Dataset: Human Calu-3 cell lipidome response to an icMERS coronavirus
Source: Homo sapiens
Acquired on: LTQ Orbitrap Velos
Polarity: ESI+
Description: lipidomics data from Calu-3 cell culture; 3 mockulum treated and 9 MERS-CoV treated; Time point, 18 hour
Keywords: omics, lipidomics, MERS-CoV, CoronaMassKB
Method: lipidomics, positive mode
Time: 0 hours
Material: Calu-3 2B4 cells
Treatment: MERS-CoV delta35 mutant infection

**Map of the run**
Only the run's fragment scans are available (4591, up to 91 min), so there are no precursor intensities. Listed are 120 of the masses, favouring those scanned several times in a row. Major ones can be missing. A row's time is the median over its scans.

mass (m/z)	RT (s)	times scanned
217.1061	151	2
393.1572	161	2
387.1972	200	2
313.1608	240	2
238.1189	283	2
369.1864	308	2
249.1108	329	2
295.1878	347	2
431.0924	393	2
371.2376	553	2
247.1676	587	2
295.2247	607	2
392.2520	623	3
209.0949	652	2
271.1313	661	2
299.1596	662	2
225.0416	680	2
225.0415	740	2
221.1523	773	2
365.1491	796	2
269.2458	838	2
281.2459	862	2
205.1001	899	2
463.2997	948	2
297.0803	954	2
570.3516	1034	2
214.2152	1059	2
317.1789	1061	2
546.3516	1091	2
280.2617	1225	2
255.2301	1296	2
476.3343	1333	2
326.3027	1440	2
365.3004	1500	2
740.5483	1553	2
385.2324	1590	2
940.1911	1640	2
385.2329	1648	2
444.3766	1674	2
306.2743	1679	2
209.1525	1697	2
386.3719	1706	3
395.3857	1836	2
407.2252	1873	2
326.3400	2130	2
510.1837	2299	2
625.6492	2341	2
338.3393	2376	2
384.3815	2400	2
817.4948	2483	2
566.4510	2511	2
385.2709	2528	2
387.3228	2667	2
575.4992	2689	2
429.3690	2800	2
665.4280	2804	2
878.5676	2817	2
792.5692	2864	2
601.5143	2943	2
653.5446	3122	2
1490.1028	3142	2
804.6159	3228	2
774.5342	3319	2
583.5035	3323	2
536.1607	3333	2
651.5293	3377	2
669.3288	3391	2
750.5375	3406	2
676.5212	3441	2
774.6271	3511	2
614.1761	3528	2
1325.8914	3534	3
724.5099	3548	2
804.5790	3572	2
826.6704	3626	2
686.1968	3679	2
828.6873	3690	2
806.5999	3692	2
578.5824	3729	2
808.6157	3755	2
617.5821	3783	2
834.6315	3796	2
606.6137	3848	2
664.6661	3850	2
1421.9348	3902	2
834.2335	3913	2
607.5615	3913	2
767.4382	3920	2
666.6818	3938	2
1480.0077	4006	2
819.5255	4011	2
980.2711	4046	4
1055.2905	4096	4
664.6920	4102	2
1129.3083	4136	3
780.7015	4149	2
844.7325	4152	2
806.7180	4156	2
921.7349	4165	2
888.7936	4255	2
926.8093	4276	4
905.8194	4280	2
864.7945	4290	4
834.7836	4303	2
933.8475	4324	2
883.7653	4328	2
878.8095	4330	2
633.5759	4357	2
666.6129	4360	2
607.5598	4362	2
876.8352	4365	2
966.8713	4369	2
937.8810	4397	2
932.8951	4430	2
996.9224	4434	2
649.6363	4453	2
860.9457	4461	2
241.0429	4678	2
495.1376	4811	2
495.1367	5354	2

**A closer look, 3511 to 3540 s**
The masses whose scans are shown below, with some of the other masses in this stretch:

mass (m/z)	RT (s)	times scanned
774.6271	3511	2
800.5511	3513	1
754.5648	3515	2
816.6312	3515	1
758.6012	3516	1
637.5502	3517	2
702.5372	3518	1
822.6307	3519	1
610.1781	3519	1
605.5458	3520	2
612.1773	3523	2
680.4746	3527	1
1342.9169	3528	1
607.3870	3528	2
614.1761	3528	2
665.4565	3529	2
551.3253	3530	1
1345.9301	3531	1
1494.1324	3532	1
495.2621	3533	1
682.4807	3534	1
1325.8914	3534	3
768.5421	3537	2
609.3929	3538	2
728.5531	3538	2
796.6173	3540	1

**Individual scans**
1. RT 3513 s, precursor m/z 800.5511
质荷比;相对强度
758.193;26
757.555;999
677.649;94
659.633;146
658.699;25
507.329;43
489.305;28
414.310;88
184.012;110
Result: Ion formula probably C45H80NNaO7P+. A better scan would help confirm this.

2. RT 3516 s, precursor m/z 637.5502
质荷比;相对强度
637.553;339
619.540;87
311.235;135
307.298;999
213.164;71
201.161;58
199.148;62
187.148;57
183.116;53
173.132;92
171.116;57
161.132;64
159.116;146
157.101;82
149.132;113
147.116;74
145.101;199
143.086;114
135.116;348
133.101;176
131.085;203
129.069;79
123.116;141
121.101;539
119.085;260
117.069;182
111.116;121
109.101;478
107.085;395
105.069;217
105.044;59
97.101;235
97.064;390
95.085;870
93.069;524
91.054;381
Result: Ion formula probably C43H73O3+.
Peak assignments: 637.553: C43H73O3+ (precursor); 619.540: C43H71O2+ (H2O lost); 311.235: C22H31O+; 307.298: C21H39O+; 213.164: C16H21+; 199.148: C15H19+; 187.148: C14H19+; 183.116: C14H15+; 173.132: C13H17+; 171.116: C13H15+; 161.132: C12H17+; 159.116: C12H15+; 157.101: C12H13+; 149.132: C11H17+; 147.116: C11H15+; 145.101: C11H13+; 143.086: C11H11+; 135.116: C10H15+; 133.101: C10H13+; 131.085: C10H11+; 129.069: C10H9+; 123.116: C9H15+; 121.101: C9H13+; 119.085: C9H11+; 117.069: C9H9+; 111.116: C8H15+; 109.101: C8H13+; 107.085: C8H11+; 105.069: C8H9+; 97.101: C7H13+; 97.064: C6H9O+; 95.085: C7H11+; 93.069: C7H9+; 91.054: C7H7+

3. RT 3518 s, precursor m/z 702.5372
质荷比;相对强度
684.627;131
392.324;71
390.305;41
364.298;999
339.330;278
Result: Composition C39H77NO7P+; not identified further. Class: Glycerophospholipids. A better scan would help confirm this.
Peak assignments: 364.298: C26H38N+

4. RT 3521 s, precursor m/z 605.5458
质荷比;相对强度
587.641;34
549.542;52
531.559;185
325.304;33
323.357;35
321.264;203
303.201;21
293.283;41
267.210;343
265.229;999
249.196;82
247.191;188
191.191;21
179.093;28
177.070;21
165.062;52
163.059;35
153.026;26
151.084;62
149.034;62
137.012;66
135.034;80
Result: Composition C39H73O4+; not identified further. A better scan would help confirm this.

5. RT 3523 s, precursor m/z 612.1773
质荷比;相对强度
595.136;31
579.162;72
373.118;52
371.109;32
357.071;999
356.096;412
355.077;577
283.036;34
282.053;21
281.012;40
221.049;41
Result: Reads as siloxane background ion. A better scan would help confirm this.

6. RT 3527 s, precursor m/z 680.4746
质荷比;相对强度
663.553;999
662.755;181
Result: Ion formula probably C42H67NO4P+. This ion alone may not settle the call. Much of the strong signal is not assigned to this ion.

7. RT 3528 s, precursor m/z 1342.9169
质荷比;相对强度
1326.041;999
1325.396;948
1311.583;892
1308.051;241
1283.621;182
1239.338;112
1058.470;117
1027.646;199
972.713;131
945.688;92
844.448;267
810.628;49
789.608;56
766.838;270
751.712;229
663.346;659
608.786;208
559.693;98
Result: Ion formula probably C84H130NO8P2+. This ion alone may not settle the call. Much of the strong signal is not assigned to this ion.

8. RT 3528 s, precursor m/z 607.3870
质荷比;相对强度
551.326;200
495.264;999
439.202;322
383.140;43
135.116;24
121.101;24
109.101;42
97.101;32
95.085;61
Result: C38H56O4P+; most likely C38H55O4P as [M+H]+. No structure assigned.
Peak assignments: 551.326: C34H48O4P+ (C4H8 lost); 495.264: C30H40O4P+ (C8H16 lost); 439.202: C26H32O4P+ (C12H24 lost); 383.140: C22H24O4P+; 109.101: C8H13+; 95.085: C7H11+
Structure candidates for C38H55O4P [M+H]+, most likely first: 0.15 CC(C)(C)c1ccc(OP(=O)(Oc2ccc(C(C)(C)C)cc2C(C)(C)C)Oc2ccc(C(C)(C)C)cc2C(C)(C)C)cc1 (in silico); 0.06 (2-tert-butylphenyl) bis(2,4-ditert-butylphenyl) phosphate, CC(C)(C)c1ccc(OP(=O)(Oc2ccccc2C(C)(C)C)Oc2ccc(C(C)(C)C)cc2C(C)(C)C)c(C(C)(C)C)c1; 0.79 something else

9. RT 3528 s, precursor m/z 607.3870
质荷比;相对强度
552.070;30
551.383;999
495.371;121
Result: Ion formula probably C38H56O4P+. A better scan would help confirm this. Much of the strong signal is not assigned to this ion.

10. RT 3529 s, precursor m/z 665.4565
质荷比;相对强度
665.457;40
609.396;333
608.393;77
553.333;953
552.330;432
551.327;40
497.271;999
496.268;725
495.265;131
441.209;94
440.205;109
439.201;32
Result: Ion formula probably C42H64O4P+. The selected precursor is its M+2 isotope peak.

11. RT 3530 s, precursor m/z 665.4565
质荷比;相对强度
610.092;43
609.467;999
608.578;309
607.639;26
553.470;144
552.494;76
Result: Ion formula probably C42H64O4P+. The selected precursor is its M+2 isotope peak.

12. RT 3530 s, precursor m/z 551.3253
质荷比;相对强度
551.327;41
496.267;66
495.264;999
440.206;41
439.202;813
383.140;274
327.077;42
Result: [M+H]+ of C34H47O4P; best candidate, uncertain: bis(2,4-ditert-butylphenyl) phenyl phosphate, CC(C)(C)c1ccc(OP(=O)(Oc2ccccc2)Oc2ccc(C(C)(C)C)cc2C(C)(C)C)c(C(C)(C)C)c1. Class: Organic phosphoric acids and derivatives.
Peak assignments: 551.327: C34H48O4P+ (precursor); 495.264: C30H40O4P+ (C4H8 lost); 439.202: C26H32O4P+ (C8H16 lost); 383.140: C22H24O4P+ (C12H24 lost); 327.077: C18H16O4P+
Structure candidates for C34H47O4P [M+H]+, most likely first: 0.55 bis(2,4-ditert-butylphenyl) phenyl phosphate, CC(C)(C)c1ccc(OP(=O)(Oc2ccccc2)Oc2ccc(C(C)(C)C)cc2C(C)(C)C)c(C(C)(C)C)c1; 0.45 something else

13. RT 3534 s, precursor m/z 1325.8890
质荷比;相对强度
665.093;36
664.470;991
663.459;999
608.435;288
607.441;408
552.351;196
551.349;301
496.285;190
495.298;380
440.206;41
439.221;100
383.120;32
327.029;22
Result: Ion formula probably C84H127O8P2+. This ion alone may not settle the call. Much of the strong signal is not assigned to this ion.

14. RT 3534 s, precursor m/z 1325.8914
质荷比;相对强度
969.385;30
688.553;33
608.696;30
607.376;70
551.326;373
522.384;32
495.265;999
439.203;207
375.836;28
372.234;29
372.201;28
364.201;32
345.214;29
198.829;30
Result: [2M+H]+ of C42H63O4P, probably Tris(2,4-di-tert-butylphenyl)phosphate, CC(C)(C)c1ccc(OP(=O)(Oc2ccc(C(C)(C)C)cc2C(C)(C)C)Oc2ccc(C(C)(C)C)cc2C(C)(C)C)c(C(C)(C)C)c1. This ion alone may not settle the call.

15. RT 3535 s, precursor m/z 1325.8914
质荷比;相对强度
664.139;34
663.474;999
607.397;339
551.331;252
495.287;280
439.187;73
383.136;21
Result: Composition C84H127O8P2+; not identified further. This ion alone may not settle the call. Much of the strong signal is not assigned to this ion.

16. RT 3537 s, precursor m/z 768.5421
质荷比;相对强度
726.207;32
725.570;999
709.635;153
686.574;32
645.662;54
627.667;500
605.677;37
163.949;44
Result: Composition C41H80NNaO8P+; not identified further. A better scan would help confirm this.

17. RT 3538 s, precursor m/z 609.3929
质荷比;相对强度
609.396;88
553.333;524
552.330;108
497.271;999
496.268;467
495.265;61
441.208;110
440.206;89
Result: Ion formula probably C38H56O4P+. The selected precursor is its M+2 isotope peak.

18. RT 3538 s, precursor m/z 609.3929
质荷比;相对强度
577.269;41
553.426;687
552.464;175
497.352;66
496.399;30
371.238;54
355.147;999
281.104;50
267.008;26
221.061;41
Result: Ion formula probably C38H56O4P+. The selected precursor is its M+2 isotope peak.

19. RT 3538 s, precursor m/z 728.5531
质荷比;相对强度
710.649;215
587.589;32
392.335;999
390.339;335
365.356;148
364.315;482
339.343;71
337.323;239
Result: Ion formula probably C41H79NO7P+. A better scan would help confirm this.

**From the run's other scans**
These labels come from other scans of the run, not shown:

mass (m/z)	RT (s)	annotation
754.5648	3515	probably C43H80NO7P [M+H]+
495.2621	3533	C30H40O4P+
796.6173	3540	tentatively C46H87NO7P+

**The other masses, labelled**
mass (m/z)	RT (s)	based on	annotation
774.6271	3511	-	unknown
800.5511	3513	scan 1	tentatively C45H80NNaO7P+
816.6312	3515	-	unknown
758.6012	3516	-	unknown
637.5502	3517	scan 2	tentatively C43H73O3+
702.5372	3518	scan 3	probably C39H77NO7P+
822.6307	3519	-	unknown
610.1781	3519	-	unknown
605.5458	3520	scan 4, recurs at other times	probably C39H73O4+ (perhaps background, or a peak's tail)
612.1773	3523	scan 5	probably a siloxane background ion
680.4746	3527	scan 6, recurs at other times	tentatively C42H67NO4P+ (the spectrum may be mixed) (perhaps background, or a peak's tail)
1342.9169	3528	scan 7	tentatively C84H130NO8P2+ (the spectrum may be mixed)
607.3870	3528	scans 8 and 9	probably C38H55O4P [M+H]+
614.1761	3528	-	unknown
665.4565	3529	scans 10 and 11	perhaps an isotope peak of C42H64O4P+
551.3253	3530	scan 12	tentatively bis(2,4-ditert-butylphenyl) phenyl phosphate, C34H47O4P [M+H]+, usually a lab contaminant
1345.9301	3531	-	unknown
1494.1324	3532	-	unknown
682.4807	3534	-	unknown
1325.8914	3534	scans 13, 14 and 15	likely Tris(2,4-di-tert-butylphenyl)phosphate, C42H63O4P [2M+H]+, usually a lab contaminant
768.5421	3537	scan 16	probably C41H80NNaO8P+
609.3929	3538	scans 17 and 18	perhaps an isotope peak of C38H56O4P+
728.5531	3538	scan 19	tentatively C41H79NO7P+